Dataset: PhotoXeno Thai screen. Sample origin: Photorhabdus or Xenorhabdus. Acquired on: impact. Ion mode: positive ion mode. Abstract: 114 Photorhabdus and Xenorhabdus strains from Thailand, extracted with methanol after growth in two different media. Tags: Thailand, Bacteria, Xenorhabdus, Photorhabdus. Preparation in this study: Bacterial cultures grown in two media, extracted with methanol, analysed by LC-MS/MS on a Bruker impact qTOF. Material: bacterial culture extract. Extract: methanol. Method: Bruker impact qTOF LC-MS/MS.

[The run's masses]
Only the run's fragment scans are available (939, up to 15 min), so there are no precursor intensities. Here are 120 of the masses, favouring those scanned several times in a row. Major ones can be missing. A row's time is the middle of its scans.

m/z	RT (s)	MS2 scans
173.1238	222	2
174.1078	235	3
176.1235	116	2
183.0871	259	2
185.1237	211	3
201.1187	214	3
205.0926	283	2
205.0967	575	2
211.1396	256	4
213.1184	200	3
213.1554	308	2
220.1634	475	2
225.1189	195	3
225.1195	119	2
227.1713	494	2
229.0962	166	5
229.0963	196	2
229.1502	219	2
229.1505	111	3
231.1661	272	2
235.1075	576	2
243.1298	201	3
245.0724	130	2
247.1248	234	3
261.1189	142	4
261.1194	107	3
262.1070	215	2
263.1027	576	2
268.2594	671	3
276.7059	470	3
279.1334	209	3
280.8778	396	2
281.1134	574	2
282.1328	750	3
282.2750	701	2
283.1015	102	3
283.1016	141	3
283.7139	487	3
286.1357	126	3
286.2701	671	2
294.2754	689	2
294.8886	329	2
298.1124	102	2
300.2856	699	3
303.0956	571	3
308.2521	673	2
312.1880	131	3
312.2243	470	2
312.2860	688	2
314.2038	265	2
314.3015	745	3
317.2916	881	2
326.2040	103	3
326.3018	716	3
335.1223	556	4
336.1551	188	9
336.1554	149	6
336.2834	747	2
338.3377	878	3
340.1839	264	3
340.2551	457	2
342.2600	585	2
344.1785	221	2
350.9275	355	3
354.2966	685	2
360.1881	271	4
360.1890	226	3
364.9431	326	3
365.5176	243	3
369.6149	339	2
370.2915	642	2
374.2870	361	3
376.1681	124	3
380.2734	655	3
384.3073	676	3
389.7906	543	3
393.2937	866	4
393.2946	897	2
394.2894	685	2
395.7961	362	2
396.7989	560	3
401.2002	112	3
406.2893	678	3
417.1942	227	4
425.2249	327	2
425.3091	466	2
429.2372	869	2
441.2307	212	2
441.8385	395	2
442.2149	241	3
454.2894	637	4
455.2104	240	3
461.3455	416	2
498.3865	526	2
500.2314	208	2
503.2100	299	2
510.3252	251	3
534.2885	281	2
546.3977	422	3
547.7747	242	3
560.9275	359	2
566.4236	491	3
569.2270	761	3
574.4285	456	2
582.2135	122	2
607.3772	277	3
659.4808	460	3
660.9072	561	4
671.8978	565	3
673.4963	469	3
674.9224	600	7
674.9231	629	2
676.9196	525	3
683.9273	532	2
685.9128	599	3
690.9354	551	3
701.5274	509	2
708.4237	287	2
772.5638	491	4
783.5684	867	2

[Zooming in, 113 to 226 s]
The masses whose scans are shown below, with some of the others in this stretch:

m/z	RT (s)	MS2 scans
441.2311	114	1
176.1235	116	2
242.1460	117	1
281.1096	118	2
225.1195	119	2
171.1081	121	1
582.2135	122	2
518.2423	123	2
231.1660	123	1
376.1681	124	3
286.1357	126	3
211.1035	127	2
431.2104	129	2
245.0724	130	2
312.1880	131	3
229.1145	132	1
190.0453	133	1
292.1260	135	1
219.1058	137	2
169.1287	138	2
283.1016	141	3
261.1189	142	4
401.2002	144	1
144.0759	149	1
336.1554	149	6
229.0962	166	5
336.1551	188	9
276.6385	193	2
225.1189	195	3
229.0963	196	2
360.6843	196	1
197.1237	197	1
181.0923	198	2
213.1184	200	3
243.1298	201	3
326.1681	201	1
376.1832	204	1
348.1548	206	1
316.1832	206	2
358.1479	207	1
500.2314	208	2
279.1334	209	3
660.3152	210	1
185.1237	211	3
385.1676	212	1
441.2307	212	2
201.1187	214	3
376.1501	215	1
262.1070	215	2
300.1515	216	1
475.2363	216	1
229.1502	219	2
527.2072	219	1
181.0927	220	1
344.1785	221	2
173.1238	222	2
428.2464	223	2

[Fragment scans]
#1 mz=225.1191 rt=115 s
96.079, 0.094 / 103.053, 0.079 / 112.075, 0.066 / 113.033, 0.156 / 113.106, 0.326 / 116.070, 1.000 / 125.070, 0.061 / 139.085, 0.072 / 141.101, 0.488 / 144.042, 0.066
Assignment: Tentative composition C11H17N2O3+. This scan alone may not settle the call. (p = 0.74).
Peaks: m/z 96.079 C6H10N+ | m/z 103.053 C8H7+ | m/z 112.075 C6H10NO+ | m/z 113.033 C4H5N2O2+ | m/z 113.106 C6H13N2+ | m/z 116.070 C5H10NO2+ | m/z 125.070 C6H9N2O+ | m/z 139.085 C7H11N2O+ loss of C4H6O2 | m/z 141.101 C7H13N2O+ loss of C4H4O2

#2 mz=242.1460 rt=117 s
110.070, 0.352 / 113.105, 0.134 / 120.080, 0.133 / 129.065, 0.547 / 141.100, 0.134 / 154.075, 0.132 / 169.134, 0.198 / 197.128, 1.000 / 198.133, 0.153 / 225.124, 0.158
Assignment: Tentative composition C11H20N3O3+. This scan alone may not settle the call. (p = 0.77).
Peaks: m/z 110.070 C5H8N3+ | m/z 113.105 C6H13N2+ | m/z 120.080 C8H10N+ | m/z 129.065 C5H9N2O2+ | m/z 141.100 C7H13N2O+ | m/z 169.134 C9H17N2O+ loss of C2H3NO2 | m/z 197.128 C10H17N2O2+ loss of CH3NO | m/z 225.124 C11H17N2O3+ loss of NH3

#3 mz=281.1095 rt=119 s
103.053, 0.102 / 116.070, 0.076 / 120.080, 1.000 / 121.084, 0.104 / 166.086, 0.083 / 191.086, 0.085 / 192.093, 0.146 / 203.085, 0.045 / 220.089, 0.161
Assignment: Ion C13H17N2O5+, likely [M+H]+ of C13H16N2O5; structure open. This scan alone may not settle the call. (p = 0.89).
Peaks: m/z 103.053 C8H7+ | m/z 116.070 C5H10NO2+ | m/z 120.080 C8H10N+ | m/z 166.086 C9H12NO2+
Structure candidates for C13H16N2O5 [M+H]+, most likely first: beta-aspartyl-phenylalanine, NC(CC(=O)NC(Cc1ccccc1)C(=O)O)C(=O)O, p=43% | Asp-Phe, NC(CC(=O)O)C(=O)NC(Cc1ccccc1)C(=O)O, p=5% | something else, p=52%

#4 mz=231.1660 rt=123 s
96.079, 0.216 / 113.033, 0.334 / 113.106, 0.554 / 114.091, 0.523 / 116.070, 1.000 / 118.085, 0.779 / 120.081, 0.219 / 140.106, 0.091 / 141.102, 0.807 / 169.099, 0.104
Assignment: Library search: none. No confident formula.

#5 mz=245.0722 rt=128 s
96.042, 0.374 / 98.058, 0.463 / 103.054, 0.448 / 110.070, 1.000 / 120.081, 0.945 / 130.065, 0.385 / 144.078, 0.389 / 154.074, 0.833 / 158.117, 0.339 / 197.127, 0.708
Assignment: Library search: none. No confident formula.

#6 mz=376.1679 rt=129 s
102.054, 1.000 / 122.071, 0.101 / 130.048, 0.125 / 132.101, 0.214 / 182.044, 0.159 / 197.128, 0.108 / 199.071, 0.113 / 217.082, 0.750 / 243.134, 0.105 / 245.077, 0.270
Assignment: Ion C15H26N3O8+, likely [M+H]+ of C15H25N3O8; structure open. (p = 0.97). Likely class: Polypeptides.
Peaks: m/z 102.054 C4H8NO2+ | m/z 122.071 C6H8N3+ | m/z 130.048 C5H8NO3+ | m/z 132.101 C6H14NO2+ | m/z 182.044 C8H8NO4+ | m/z 197.128 C10H17N2O2+ | m/z 199.071 C8H11N2O4+ | m/z 217.082 C8H13N2O5+ | m/z 243.134 C11H19N2O4+
Structure candidates for C15H25N3O8 [M+H]+, most likely first: Asp-Glu-Ile, CCC(C)C(NC(=O)C(CCC(=O)O)NC(=O)C(N)CC(=O)O)C(=O)O, p=7% | Asp-Glu-Leu, CC(C)CC(NC(=O)C(CCC(=O)O)NC(=O)C(N)CC(=O)O)C(=O)O, p=6% | something else, p=87%

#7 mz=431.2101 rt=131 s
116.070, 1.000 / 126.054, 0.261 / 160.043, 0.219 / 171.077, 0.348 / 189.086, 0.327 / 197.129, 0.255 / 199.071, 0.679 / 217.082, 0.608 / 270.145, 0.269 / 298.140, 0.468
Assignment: Ion C18H31N4O8+, likely [M+H]+ of C18H30N4O8; structure open. (p = 0.86).
Peaks: m/z 116.070 C5H10NO2+ | m/z 126.054 C6H8NO2+ | m/z 171.077 C7H11N2O3+ | m/z 189.086 C7H13N2O4+ | m/z 197.129 C10H17N2O2+ | m/z 199.071 C8H11N2O4+ | m/z 217.082 C8H13N2O5+ | m/z 298.140 C13H20N3O5+

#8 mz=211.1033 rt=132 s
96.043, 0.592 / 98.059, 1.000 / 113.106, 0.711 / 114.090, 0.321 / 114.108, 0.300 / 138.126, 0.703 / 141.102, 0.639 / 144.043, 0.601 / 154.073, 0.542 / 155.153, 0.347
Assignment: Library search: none. No confident formula. Small ions: 113.106 C6H13N2+.

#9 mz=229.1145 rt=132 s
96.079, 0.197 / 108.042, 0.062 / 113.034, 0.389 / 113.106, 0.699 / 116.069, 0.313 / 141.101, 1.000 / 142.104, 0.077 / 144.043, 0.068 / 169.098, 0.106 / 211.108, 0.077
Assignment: Ion C10H17N2O4+, likely [M+H]+ of C10H16N2O4; structure open. This scan alone may not settle the call. (p = 0.80).
Peaks: m/z 96.079 C6H10N+ | m/z 108.042 C6H6NO+ | m/z 113.034 C4H5N2O2+ | m/z 113.106 C6H13N2+ | m/z 116.069 C5H10NO2+ | m/z 141.101 C7H13N2O+ loss of C3H4O3 | m/z 144.043 C9H6NO+ | m/z 169.098 C8H13N2O2+ loss of C2H4O2 | m/z 211.108 C10H15N2O3+ loss of H2O

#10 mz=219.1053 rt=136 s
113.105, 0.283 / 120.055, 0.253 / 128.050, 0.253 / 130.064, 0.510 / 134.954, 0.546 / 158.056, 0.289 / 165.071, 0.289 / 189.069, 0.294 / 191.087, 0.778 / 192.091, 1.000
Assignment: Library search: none. No confident formula.

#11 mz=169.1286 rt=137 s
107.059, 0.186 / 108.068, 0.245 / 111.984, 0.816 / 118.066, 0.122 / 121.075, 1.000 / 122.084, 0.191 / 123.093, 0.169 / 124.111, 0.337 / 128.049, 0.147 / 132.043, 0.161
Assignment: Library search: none. No confident formula.

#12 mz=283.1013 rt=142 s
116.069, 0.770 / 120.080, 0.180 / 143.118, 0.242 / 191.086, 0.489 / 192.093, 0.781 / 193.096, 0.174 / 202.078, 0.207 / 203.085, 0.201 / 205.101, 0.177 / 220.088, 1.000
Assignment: Ion formula C14H16N2NaO3+; adduct and structure open. Another ion of the same compound would help confirm this.

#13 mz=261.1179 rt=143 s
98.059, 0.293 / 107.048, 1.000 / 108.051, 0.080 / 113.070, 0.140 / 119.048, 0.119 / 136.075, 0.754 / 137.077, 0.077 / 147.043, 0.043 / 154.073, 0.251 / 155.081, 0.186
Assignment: [M+H]+ of C14H16N2O3; probably cyclo(tyrosyl-prolyl), O=C1NC(Cc2ccc(O)cc2)C(=O)N2CCCC12 or a near isomer. (p = 0.87). Likely class: Carboxylic acids and derivatives.
Peaks: m/z 98.059 C5H8NO+ | m/z 107.048 C7H7O+ | m/z 113.070 C5H9N2O+ | m/z 119.048 C8H7O+ | m/z 136.075 C8H10NO+ | m/z 147.043 C9H7O2+ | m/z 155.081 C7H11N2O2+

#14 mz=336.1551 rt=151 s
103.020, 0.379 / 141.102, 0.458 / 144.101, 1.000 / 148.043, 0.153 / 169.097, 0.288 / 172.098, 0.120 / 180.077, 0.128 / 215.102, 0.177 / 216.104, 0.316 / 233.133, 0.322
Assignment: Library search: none. Tentative formulas, best first: C13H26N3O5S+, score 0.33.

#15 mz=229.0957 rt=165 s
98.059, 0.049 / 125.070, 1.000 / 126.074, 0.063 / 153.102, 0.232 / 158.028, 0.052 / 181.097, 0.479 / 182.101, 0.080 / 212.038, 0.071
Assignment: Tentatively cyclo(methionylpropyl), CSCCC1NC(=O)C2CCCN2C1=O or a related isomer (C10H16N2O2S, [M+H]+). (p = 0.56).
Peaks: m/z 98.059 C5H8NO+ | m/z 125.070 C6H9N2O+ | m/z 153.102 C8H13N2O+ loss of C2H4OS | m/z 181.097 C9H13N2O2+ loss of CH4S

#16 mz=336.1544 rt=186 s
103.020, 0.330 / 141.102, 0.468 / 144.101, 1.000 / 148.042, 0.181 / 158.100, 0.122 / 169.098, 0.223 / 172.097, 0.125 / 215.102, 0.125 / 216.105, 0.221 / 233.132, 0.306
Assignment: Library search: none. Tentative formulas, best first: C13H26N3O5S+, score 0.39.

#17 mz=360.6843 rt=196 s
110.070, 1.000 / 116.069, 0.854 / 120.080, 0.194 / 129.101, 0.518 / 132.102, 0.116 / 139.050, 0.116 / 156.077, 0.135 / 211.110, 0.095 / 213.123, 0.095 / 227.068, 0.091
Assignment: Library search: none. No confident formula. Small ions: 116.069 C5H10NO2+.

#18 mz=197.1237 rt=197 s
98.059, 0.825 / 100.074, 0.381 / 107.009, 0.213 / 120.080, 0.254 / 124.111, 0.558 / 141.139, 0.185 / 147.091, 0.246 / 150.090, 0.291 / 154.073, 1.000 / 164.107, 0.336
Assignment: Tentative composition C5H17N4O4+. Possibly formed in the source.

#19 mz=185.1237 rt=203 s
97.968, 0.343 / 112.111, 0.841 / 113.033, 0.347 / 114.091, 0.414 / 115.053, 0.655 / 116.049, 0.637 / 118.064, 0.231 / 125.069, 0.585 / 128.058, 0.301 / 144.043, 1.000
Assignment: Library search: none. No confident formula. Small ions: 112.111 C7H14N+.

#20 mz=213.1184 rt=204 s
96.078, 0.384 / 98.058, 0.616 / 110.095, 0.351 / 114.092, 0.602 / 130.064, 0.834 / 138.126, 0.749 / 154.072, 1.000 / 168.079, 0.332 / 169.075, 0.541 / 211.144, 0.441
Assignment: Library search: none. No confident formula.

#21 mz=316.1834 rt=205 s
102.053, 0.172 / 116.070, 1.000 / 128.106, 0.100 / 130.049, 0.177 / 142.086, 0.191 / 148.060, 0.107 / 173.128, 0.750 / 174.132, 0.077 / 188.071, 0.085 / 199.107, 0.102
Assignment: Ion C14H26N3O5+, likely [M+H]+ of C14H25N3O5; structure open. (p = 0.99). Likely class: Carboxylic acids and derivatives.
Peaks: m/z 102.053 C4H8NO2+ | m/z 116.070 C5H10NO2+ | m/z 128.106 C7H14NO+ | m/z 130.049 C5H8NO3+ | m/z 142.086 C7H12NO2+ | m/z 148.060 C5H10NO4+ | m/z 173.128 C8H17N2O2+ | m/z 188.071 C11H10NO2+ | m/z 199.107 C9H15N2O3+
Structure candidates for C14H25N3O5 [M+H]+, most likely first: Thr-Val-Pro, CC(C)C(NC(=O)C(N)C(C)O)C(=O)N1CCCC1C(=O)O, p=13% | Ser-Ile-Pro, CCC(C)C(NC(=O)C(N)CO)C(=O)N1CCCC1C(=O)O, p=8% | Ser-Leu-Pro, CC(C)CC(NC(=O)C(N)CO)C(=O)N1CCCC1C(=O)O, p=4% | something else, p=75%

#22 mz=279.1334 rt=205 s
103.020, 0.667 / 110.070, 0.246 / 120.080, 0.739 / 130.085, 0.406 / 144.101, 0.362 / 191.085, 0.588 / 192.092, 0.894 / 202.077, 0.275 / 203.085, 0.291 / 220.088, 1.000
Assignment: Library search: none. Tentative formulas, best first: C11H23N2O4S+, score 0.33.

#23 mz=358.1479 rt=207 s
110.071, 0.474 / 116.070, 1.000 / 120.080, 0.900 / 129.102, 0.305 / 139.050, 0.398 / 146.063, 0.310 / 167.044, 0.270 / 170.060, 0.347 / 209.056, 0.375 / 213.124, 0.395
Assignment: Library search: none. No confident formula. Small ions: 116.070 C5H10NO2+.

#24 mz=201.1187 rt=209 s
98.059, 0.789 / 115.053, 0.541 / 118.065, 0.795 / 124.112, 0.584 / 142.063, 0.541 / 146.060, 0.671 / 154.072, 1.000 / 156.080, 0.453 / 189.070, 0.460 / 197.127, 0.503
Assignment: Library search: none. No confident formula.

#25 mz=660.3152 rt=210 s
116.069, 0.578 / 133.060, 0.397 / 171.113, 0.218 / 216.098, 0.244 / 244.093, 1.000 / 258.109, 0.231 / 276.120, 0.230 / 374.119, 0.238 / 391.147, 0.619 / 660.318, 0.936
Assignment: Ion C27H46N7O12+, likely [M+H]+ of C27H45N7O12; structure open. (p = 0.77).
Peaks: m/z 116.069 C5H10NO2+ | m/z 133.060 C4H9N2O3+ | m/z 171.113 C8H15N2O2+ | m/z 374.119 C14H20N3O9+ | m/z 660.318 C27H46N7O12+ (precursor)

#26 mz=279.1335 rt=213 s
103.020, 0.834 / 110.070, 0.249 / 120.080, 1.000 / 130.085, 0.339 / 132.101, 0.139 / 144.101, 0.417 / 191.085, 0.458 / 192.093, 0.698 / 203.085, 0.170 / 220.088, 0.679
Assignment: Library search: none. Tentative formulas, best first: C11H23N2O4S+, score 0.24.

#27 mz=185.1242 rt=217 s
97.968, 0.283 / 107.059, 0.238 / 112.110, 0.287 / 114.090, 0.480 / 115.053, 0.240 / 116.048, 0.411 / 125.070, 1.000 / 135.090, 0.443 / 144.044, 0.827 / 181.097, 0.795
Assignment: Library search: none. No confident formula.

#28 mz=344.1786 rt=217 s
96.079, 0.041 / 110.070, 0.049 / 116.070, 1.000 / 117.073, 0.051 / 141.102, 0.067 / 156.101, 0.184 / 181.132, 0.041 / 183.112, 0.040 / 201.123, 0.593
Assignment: Ion C15H26N3O6+, likely [M+H]+ of C15H25N3O6; structure open. (p = 0.84). Likely class: Carboxylic acids and derivatives.
Peaks: m/z 96.079 C6H10N+ | m/z 110.070 C5H8N3+ | m/z 116.070 C5H10NO2+ | m/z 141.102 C7H13N2O+ | m/z 156.101 C8H14NO2+ | m/z 181.132 C10H17N2O+ | m/z 183.112 C9H15N2O2+ | m/z 201.123 C9H17N2O3+
Structure candidates for C15H25N3O6 [M+H]+, most likely first: Asp-Ile-Pro, CCC(C)C(NC(=O)C(N)CC(=O)O)C(=O)N1CCCC1C(=O)O, p=28% | Asp-Leu-Pro, CC(C)CC(NC(=O)C(N)CC(=O)O)C(=O)N1CCCC1C(=O)O, p=5% | something else, p=67%

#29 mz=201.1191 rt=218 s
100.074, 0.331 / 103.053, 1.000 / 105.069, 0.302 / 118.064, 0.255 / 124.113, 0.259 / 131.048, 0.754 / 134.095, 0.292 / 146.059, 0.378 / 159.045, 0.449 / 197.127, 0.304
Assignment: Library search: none. No confident formula. Small ions: 124.113 C8H14N+.

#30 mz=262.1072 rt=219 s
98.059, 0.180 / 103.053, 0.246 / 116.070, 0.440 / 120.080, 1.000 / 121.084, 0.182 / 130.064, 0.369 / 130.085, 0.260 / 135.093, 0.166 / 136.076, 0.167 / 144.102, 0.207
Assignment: Tentative composition C14H16NO4+. (p = 0.54).
Peaks: m/z 98.059 C5H8NO+ | m/z 103.053 C8H7+ | m/z 116.070 C5H10NO2+ | m/z 120.080 C8H10N+ | m/z 130.064 C9H8N+ | m/z 130.085 C6H12NO2+ | m/z 136.076 C8H10NO+

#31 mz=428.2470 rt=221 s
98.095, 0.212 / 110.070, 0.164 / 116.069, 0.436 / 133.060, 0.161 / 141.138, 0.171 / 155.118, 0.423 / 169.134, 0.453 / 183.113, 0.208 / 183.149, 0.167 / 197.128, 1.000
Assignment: Ion C19H34N5O6+, likely [M+H]+ of C19H33N5O6; structure open. This scan alone may not settle the call. (p = 0.88).
Peaks: m/z 98.095 C6H12N+ | m/z 110.070 C5H8N3+ | m/z 116.069 C5H10NO2+ | m/z 133.060 C4H9N2O3+ | m/z 141.138 C8H17N2+ | m/z 155.118 C8H15N2O+ | m/z 169.134 C9H17N2O+ | m/z 183.113 C9H15N2O2+ | m/z 183.149 C10H19N2O+ | m/z 197.128 C10H17N2O2+

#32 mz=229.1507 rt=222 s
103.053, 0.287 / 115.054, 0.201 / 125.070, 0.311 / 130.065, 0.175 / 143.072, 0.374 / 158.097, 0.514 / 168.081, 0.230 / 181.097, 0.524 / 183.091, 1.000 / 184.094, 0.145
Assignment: Tentative composition C11H21N2O3+. This scan alone may not settle the call. (p = 0.70).
Peaks: m/z 103.053 C8H7+ | m/z 115.054 C9H7+ | m/z 125.070 C6H9N2O+ | m/z 130.065 C9H8N+ | m/z 158.097 C11H12N+ | m/z 181.097 C9H13N2O2+

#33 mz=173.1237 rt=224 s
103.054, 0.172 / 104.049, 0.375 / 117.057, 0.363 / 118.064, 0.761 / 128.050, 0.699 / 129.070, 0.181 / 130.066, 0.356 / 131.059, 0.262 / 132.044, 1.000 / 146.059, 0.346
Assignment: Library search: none. No confident formula.

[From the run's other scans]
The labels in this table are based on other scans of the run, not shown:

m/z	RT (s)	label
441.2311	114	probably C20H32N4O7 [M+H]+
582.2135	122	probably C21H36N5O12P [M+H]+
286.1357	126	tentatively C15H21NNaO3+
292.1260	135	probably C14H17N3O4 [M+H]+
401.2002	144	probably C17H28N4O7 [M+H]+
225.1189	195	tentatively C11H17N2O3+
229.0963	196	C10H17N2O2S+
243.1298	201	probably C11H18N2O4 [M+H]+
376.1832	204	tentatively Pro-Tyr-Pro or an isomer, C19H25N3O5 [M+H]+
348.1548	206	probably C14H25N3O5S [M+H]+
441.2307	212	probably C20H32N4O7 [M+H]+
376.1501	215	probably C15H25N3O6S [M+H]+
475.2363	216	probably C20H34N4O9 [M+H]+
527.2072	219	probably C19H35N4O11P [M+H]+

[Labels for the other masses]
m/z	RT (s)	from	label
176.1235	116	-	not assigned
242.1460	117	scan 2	tentatively C11H20N3O3+
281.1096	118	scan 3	probably C13H16N2O5 [M+H]+
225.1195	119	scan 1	tentatively C11H17N2O3+
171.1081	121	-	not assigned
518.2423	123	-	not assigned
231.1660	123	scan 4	not assigned
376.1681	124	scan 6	probably C15H25N3O8 [M+H]+
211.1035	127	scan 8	not assigned
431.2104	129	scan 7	probably C18H30N4O8 [M+H]+
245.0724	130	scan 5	not assigned
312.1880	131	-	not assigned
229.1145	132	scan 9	probably C10H16N2O4 [M+H]+
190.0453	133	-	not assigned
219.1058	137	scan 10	not assigned
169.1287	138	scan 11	not assigned
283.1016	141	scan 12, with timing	probably [M+Na]+ of the molecule that gives 261.1189 (likely cyclo(tyrosyl-prolyl) or an isomer)
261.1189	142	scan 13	likely cyclo(tyrosyl-prolyl) or an isomer, C14H16N2O3 [M+H]+
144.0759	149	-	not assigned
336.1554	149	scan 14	not assigned
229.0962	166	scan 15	tentatively cyclo(methionylpropyl) or an isomer, C10H16N2O2S [M+H]+
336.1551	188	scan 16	not assigned
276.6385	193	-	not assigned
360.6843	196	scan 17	not assigned
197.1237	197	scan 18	tentatively C5H17N4O4+
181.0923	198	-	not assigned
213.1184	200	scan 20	not assigned
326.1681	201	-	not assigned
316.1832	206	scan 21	probably C14H25N3O5 [M+H]+
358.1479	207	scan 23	not assigned
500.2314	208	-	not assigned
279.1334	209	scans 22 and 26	not assigned
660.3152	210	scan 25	probably C27H45N7O12 [M+H]+
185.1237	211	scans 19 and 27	not assigned
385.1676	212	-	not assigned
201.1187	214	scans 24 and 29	not assigned
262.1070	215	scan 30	tentatively C14H16NO4+
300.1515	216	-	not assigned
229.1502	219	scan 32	tentatively C11H21N2O3+
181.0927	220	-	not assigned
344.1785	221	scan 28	probably C15H25N3O6 [M+H]+
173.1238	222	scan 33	not assigned
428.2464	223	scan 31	probably C19H33N5O6 [M+H]+

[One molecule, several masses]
- At 142 s, 2 masses probably come from one molecule, likely cyclo(tyrosyl-prolyl) or an isomer (C14H16N2O3): 261.1189 [M+H]+ and 283.1016 [M+Na]+.